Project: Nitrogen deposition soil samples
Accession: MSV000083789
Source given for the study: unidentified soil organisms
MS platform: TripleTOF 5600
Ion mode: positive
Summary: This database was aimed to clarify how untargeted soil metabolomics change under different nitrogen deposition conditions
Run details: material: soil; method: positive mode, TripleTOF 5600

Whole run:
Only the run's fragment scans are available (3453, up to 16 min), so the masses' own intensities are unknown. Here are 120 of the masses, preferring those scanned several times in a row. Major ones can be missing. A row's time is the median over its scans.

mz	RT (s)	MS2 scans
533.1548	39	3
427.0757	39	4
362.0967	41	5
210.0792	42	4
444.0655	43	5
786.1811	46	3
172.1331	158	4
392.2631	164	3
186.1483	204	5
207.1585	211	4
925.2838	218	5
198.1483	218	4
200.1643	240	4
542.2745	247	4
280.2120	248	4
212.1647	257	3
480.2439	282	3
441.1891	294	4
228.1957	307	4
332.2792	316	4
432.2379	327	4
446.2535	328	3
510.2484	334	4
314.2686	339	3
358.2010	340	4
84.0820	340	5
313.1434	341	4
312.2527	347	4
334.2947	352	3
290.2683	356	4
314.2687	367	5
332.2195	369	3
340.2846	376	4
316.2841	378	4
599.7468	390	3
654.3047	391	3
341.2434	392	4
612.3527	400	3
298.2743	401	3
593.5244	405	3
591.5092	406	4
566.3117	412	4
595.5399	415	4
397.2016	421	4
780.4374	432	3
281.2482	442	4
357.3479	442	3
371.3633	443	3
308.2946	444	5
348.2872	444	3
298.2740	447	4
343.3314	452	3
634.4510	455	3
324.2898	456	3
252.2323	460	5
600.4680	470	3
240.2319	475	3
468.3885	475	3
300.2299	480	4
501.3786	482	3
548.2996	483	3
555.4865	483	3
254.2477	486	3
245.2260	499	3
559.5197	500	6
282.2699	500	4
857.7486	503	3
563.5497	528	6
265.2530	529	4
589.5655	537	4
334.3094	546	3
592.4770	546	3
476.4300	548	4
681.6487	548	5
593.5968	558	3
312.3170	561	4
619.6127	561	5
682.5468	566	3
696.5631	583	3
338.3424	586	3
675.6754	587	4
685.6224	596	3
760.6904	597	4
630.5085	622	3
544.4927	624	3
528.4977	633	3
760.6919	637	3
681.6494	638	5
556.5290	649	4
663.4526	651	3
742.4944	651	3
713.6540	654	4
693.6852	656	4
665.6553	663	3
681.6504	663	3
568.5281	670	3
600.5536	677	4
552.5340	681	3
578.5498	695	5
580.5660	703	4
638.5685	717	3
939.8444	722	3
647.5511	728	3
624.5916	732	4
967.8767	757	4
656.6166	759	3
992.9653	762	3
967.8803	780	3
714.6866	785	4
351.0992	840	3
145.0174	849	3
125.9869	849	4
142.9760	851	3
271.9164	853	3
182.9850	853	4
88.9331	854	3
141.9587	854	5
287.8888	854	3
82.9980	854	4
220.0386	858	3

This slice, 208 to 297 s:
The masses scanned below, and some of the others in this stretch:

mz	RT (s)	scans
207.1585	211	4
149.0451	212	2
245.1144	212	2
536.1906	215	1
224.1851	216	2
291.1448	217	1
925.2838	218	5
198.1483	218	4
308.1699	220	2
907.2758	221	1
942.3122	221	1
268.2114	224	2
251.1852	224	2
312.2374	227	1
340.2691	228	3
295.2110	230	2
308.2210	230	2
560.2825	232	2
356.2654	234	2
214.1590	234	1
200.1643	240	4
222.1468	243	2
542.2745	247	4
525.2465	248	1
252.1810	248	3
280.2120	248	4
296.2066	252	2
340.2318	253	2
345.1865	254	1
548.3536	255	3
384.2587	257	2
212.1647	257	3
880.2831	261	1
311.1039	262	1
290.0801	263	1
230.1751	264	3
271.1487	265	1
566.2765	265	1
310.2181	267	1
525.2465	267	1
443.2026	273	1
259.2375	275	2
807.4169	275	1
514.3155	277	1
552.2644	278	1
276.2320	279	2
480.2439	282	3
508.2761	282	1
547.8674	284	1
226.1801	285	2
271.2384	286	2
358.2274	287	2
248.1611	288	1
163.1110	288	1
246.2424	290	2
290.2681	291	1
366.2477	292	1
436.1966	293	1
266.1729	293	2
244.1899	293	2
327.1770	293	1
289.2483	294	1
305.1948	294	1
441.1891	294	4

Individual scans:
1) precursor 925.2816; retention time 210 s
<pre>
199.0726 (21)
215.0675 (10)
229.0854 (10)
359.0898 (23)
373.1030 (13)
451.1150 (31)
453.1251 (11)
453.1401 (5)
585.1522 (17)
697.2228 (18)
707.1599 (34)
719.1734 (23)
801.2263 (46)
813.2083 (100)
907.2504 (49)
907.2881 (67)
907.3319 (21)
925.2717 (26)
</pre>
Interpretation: Ion formula probably C56H45O13+. A better scan would help confirm this.

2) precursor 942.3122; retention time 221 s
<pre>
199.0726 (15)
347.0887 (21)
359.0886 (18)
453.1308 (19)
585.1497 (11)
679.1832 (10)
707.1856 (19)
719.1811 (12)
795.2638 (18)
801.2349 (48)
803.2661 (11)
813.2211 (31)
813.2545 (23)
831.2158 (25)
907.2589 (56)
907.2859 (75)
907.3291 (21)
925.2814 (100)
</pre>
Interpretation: The ion is C56H48NO13+. Likely class: 2-arylbenzofuran flavonoids.
Peak assignments: 925.2814: C56H45O13+ loss of NH3 | 813.2545: C47H41O13+ | 813.2211: C49H35NO11+• | 801.2349: C49H37O11+ | 719.1811: C43H29NO10+• | 453.1308: C28H21O6+

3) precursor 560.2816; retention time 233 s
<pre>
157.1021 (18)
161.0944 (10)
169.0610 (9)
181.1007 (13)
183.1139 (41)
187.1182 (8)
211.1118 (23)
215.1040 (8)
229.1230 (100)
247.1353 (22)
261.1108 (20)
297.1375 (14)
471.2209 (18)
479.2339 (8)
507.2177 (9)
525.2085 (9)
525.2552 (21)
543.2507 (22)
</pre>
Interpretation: Fragments with one fitting formula: 157.1021 C12H13+. Formula: undetermined. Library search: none.

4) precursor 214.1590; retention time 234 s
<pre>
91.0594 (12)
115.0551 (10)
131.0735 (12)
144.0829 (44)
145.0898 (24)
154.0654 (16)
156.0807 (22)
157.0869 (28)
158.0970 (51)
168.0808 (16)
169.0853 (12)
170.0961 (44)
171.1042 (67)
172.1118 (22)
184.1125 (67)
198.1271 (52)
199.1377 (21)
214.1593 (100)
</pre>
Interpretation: The ion is C15H20N+.
Peak assignments: 214.1593: C15H20N+ precursor | 198.1271: C14H16N+ loss of CH4 | 184.1125: C13H14N+ loss of C2H6 | 172.1118: C12H14N+ loss of C3H6 | 171.1042: C12H13N+• | 170.0961: C12H12N+ loss of C3H8 | 158.0970: C11H12N+ loss of C4H8 | 156.0807: C11H10N+ loss of C4H10 | 131.0735: C9H9N+• | 115.0551: C9H7+ loss of C6H13N

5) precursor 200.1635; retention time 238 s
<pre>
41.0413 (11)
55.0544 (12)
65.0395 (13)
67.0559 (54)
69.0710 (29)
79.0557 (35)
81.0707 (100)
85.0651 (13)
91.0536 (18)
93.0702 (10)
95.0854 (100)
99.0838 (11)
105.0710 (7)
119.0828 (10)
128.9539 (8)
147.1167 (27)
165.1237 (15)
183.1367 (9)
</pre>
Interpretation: The ion is C11H22NO2+.
Peak assignments: 183.1367: C11H19O2+ loss of NH3 | 147.1167: C11H15+ loss of 2 H2O + NH3 | 95.0854: C7H11+ | 93.0702: C7H9+ | 91.0536: C7H7+ | 85.0651: C5H9O+ | 81.0707: C6H9+ | 65.0395: C5H5+ | 55.0544: C4H7+

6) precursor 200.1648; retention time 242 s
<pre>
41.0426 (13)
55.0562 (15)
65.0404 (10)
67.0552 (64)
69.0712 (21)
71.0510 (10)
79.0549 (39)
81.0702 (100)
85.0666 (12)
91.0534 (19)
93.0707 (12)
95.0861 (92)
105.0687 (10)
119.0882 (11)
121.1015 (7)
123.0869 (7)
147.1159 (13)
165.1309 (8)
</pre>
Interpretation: The ion is C11H22NO2+.
Peak assignments: 147.1159: C11H15+ loss of 2 H2O + NH3 | 121.1015: C9H13+ | 95.0861: C7H11+ | 93.0707: C7H9+ | 91.0534: C7H7+ | 81.0702: C6H9+ | 79.0549: C6H7+ | 67.0552: C5H7+

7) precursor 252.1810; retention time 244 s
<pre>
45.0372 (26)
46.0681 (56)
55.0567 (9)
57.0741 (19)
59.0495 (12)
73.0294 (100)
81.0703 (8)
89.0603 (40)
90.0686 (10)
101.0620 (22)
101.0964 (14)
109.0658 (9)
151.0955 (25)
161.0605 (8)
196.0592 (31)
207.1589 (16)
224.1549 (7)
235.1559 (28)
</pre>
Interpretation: The ion is C11H26NO5+. Another ion of the same compound would help confirm this.
Peak assignments: 207.1589: C10H23O4+ loss of CH3NO | 151.0955: C6H15O4+ | 109.0658: C7H9O+ | 101.0964: C6H13O+ | 89.0603: C4H9O2+ | 81.0703: C6H9+ | 73.0294: C3H5O2+ | 59.0495: C3H7O+

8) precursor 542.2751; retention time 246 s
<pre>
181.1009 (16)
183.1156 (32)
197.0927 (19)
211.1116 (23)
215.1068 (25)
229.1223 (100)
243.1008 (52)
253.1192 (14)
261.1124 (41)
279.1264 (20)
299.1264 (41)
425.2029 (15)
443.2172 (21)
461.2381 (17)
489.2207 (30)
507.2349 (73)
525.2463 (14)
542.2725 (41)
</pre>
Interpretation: The ion is C30H40NO8+.
Peak assignments: 542.2725: C30H40NO8+ precursor | 525.2463: C30H37O8+ loss of NH3 | 507.2349: C30H35O7+ loss of H2O + NH3 | 461.2381: C25H35NO7+• | 425.2029: C21H31NO8+• | 299.1264: C18H19O4+ | 279.1264: C18H17NO2+• | 261.1124: C15H17O4+ | 243.1008: C15H15O3+ | 229.1223: C15H17O2+ | 215.1068: C14H15O2+ | 211.1116: C15H15O+ | 183.1156: C14H15+ | 181.1009: C14H13+

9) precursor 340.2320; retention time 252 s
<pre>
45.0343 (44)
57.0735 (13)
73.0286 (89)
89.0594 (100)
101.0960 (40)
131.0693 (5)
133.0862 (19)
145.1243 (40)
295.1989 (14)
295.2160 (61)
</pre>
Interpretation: Likely formula C15H30O7 ([M+NH4]+, ion C15H34NO7+).
Candidates for C15H30O7 [M+NH4]+, with the chance of each: 0.23 CCCCOCCOCCOCCOCCOCCOC=O (in silico) | 0.77 not listed
Peak assignments: 133.0862: C6H13O3+ | 131.0693: C6H11O3+ | 101.0960: C6H13O+ | 89.0594: C4H9O2+ | 73.0286: C3H5O2+ | 45.0343: C2H5O+

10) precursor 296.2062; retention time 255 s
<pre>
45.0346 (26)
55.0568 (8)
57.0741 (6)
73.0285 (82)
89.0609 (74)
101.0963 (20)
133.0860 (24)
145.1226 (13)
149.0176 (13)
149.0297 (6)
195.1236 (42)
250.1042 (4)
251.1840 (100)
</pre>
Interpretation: Likely formula C13H26O6 ([M+NH4]+, ion C13H30NO6+).
Candidates for C13H26O6 [M+NH4]+, with the chance of each: 0.22 CCCCOCCOCCOCCOCCOC=O (in silico) | 0.78 not listed
Peak assignments: 251.1840: C12H27O5+ loss of CH3NO | 195.1236: C8H19O5+ | 145.1226: C8H17O2+ | 133.0860: C6H13O3+ | 101.0963: C6H13O+ | 73.0285: C3H5O2+

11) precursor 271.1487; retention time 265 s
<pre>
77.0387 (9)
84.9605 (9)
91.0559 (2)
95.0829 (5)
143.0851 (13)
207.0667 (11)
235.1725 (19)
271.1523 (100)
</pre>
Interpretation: Neutral losses: HCl to 235.1725. Fragments with one fitting formula: 77.0387 C6H5+. Formula: undetermined. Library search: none.

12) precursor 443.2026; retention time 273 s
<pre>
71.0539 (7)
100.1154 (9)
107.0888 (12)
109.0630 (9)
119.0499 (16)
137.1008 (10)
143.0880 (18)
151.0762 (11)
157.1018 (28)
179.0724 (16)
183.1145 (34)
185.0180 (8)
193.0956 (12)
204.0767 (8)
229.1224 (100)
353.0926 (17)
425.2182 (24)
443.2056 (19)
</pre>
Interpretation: Fragments with one fitting formula: 157.1018 C12H13+, 151.0762 C9H11O2+. Formula: undetermined. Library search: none.

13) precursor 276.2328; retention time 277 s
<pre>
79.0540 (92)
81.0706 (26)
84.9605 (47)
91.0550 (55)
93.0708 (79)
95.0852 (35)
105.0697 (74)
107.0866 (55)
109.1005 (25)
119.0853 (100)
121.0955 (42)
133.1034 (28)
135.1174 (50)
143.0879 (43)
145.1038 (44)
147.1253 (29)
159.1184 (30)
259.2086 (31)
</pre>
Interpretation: The ion is C18H30NO+.
Peak assignments: 135.1174: C10H15+ | 119.0853: C9H11+ | 109.1005: C8H13+ | 105.0697: C8H9+ | 95.0852: C7H11+ | 93.0708: C7H9+ | 91.0550: C7H7+ | 81.0706: C6H9+ | 79.0540: C6H7+

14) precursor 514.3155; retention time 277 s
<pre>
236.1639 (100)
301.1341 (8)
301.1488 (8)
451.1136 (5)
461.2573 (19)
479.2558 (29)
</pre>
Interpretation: Ion formula probably C30H44NO6+.
Peak assignments: 236.1639: C14H22NO2+

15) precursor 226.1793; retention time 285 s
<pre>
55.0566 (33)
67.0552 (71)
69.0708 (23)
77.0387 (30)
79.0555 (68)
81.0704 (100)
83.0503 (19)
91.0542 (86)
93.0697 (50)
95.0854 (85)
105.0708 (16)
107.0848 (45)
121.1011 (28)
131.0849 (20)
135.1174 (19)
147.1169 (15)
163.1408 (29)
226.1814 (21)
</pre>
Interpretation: The ion is C13H24NO2+.
Peak assignments: 226.1814: C13H24NO2+ precursor | 147.1169: C11H15+ | 135.1174: C10H15+ loss of C3H9NO2 | 131.0849: C10H11+ | 121.1011: C9H13+ | 107.0848: C8H11+ | 105.0708: C8H9+ | 95.0854: C7H11+ | 93.0697: C7H9+ | 91.0542: C7H7+ | 81.0704: C6H9+ | 77.0387: C6H5+ | 69.0708: C5H9+ | 67.0552: C5H7+

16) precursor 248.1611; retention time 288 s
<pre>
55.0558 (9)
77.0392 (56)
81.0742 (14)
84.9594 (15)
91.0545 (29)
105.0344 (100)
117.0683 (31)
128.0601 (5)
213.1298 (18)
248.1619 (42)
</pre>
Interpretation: The ion is C13H23NNaO2+. Another ion of the same compound would help confirm this.
Peak assignments: 248.1619: C13H23NNaO2+ precursor | 105.0344: C7H5O+ | 91.0545: C7H7+ | 77.0392: C6H5+

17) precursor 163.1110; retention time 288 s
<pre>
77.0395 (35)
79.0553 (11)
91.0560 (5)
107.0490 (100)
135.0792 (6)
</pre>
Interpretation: The ion is C11H15O+.
Peak assignments: 107.0490: C7H7O+ loss of C4H8 | 77.0395: C6H5+ loss of C5H10O

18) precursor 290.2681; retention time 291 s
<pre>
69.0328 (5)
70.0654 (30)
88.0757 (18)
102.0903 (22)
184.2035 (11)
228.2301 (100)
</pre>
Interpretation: Fragments with one fitting formula: 88.0757 C4H10NO+, 70.0654 C4H8N+. Possible markers: 70.0654 (proline immonium). Formula: undetermined. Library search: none.

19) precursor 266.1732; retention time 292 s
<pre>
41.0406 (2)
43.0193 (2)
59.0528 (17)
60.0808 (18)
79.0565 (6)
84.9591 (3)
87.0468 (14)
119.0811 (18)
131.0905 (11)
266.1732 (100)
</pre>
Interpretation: The ion is C13H25NNaO3+. Another ion of the same compound would help confirm this.

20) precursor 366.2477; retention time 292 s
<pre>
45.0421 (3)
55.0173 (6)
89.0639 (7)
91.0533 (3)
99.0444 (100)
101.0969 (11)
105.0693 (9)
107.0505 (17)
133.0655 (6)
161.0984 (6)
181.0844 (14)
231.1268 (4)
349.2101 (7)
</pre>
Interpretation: Tentatively C=CC(=O)OCCOCCOCCOCCOCCOCCCC (C17H32O7, [M+NH4]+). Likely class: Carboxylic acids and derivatives.
Candidates for C17H32O7 [M+NH4]+, with the chance of each: 0.60 C=CC(=O)OCCOCCOCCOCCOCCOCCCC | 0.40 not listed
Peak assignments: 133.0655: C9H9O+ | 105.0693: C8H9+ | 101.0969: C6H13O+ | 99.0444: C5H7O2+ | 55.0173: C3H3O+

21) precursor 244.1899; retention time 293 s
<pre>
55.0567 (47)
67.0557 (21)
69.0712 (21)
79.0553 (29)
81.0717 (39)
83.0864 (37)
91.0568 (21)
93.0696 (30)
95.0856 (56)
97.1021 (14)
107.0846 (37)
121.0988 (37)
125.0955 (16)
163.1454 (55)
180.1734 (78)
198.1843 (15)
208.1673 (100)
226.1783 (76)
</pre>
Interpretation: The ion is C13H26NO3+. Another ion of the same compound would help confirm this.

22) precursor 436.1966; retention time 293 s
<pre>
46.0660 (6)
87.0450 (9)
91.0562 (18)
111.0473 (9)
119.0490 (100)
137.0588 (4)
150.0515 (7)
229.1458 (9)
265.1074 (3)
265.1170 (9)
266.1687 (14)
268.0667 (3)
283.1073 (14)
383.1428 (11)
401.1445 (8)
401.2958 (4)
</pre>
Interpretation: Ion formula probably C22H30NO8+.
Candidates for C22H29NO8 [M+H]+, with the chance of each: 0.12 CC(=O)ON(C(=O)c1ccc(C)cc1)C1C(C2COC(C)(C)O2)OC2OC(C)(C)OC21 | 0.88 not listed
Peak assignments: 137.0588: C8H9O2+ | 119.0490: C8H7O+ | 87.0450: C4H7O2+ | 46.0660: C2H8N+

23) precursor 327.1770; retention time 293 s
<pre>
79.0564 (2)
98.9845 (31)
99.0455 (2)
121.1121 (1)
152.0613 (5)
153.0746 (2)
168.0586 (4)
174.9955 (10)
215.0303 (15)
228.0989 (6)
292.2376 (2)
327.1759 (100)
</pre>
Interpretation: Ion formula probably C15H28NaO6+. Another ion of the same compound would help confirm this.

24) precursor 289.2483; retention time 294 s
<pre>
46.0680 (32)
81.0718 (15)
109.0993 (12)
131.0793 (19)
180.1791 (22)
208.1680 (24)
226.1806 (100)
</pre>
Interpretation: Likely formula C15H29NO3 ([M+NH4]+, ion C15H33N2O3+). A better scan would help confirm this.
Candidates for C15H29NO3 [M+NH4]+, with the chance of each: 0.13 N-Dodecanoyl-N-methylglycine, CCCCCCCCCCCC(=O)N(C)CC(=O)O | 0.03 7-(octanoylamino)heptanoic acid, CCCCCCCC(=O)NCCCCCCC(=O)O | 0.03 7-(octylamino)-7-oxoheptanoic acid, CCCCCCCCNC(=O)CCCCCC(=O)O | 0.81 not listed
Peak assignments: 226.1806: C13H24NO2+ | 208.1680: C13H22NO+

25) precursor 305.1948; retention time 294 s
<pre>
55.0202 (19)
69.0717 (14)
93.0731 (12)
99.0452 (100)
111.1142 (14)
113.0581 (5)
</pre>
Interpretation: Ion formula probably C15H29O6+. A better scan would help confirm this.

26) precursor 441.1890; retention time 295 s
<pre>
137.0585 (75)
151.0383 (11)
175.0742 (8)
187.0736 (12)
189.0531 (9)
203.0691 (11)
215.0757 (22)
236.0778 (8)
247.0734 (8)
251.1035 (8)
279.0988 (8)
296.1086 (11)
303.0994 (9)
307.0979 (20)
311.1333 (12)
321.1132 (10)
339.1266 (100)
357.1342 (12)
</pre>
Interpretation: Ion formula probably C25H29O7+.

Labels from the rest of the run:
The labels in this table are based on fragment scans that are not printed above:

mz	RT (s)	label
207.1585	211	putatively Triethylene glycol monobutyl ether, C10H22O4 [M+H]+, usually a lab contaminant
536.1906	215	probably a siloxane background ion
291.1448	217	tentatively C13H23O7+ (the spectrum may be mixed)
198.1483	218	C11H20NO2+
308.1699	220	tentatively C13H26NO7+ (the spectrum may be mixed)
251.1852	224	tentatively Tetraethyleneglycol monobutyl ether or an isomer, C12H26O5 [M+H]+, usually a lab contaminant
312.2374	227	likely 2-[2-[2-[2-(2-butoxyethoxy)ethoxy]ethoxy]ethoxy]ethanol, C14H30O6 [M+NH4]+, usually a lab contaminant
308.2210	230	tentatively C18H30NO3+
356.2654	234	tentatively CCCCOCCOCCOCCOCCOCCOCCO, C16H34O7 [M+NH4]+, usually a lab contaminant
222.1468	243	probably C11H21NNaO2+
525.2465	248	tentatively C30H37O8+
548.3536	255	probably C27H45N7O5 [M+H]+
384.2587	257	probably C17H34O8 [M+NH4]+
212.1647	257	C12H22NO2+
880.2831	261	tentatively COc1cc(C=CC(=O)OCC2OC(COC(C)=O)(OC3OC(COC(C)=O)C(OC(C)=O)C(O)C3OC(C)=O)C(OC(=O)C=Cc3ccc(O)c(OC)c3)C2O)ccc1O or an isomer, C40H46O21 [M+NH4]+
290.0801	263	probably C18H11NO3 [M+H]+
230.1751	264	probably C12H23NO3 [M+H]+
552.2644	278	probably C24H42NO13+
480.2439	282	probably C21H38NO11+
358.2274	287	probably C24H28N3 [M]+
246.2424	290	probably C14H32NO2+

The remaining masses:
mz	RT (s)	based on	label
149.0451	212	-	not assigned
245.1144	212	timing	probably [M+K]+ of the molecule that gives 207.1585 (putatively Triethylene glycol monobutyl ether), usually a lab contaminant
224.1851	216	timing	probably [M+NH4]+ of the molecule that gives 207.1585 (putatively Triethylene glycol monobutyl ether), usually a lab contaminant
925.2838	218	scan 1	tentatively C56H45O13+
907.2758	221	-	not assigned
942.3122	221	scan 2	C56H48NO13+
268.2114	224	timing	probably [M+NH4]+ of the molecule that gives 251.1852 (tentatively Tetraethyleneglycol monobutyl ether or an isomer), usually a lab contaminant
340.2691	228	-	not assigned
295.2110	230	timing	probably [M+H]+ of the molecule that gives 312.2374 (C14H30O6), usually a lab contaminant
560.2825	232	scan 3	not assigned
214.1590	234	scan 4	C15H20N+
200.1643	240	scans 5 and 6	C11H22NO2+
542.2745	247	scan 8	C30H40NO8+
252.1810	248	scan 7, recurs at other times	probably C11H26NO5+ (perhaps background, or a peak's tail)
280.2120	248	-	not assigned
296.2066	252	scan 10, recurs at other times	probably C13H26O6 [M+NH4]+ (perhaps background, or a peak's tail)
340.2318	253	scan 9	probably C15H30O7 [M+NH4]+
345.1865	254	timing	probably [M+Na]+ of the molecule that gives 340.2318 (C15H30O7)
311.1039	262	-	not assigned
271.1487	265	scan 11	not assigned
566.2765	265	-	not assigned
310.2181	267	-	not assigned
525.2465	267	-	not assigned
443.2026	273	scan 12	not assigned
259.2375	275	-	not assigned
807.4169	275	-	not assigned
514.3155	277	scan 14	tentatively C30H44NO6+
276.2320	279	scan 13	C18H30NO+
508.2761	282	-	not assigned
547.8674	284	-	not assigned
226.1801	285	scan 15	C13H24NO2+
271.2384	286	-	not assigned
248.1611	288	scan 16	probably C13H23NNaO2+
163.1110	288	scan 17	C11H15O+
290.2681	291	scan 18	not assigned
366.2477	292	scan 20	tentatively C=CC(=O)OCCOCCOCCOCCOCCOCCCC, C17H32O7 [M+NH4]+, usually a lab contaminant
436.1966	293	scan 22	tentatively C22H30NO8+
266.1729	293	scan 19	probably C13H25NNaO3+
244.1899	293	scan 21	probably C13H26NO3+
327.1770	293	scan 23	tentatively C15H28NaO6+
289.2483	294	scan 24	probably C15H29NO3 [M+NH4]+
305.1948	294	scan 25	tentatively C15H29O6+
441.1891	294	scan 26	tentatively C25H29O7+

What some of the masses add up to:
- At 211 s, 3 masses probably come from one molecule, putatively Triethylene glycol monobutyl ether (C10H22O4), usually a lab contaminant: 207.1585 [M+H]+, 224.1851 [M+NH4]+ and 245.1144 [M+K]+.
- At 224 s, 2 masses probably come from one molecule, tentatively Tetraethyleneglycol monobutyl ether or an isomer (C12H26O5), usually a lab contaminant: 251.1852 [M+H]+ and 268.2114 [M+NH4]+.
- At 227 s, 2 masses probably come from one molecule, likely 2-[2-[2-[2-(2-butoxyethoxy)ethoxy]ethoxy]ethoxy]ethanol (C14H30O6), usually a lab contaminant: 312.2374 [M+NH4]+ and 295.2110 [M+H]+.
- At 253 s, 2 masses probably come from one molecule, C15H30O7: 340.2318 [M+NH4]+ and 345.1865 [M+Na]+.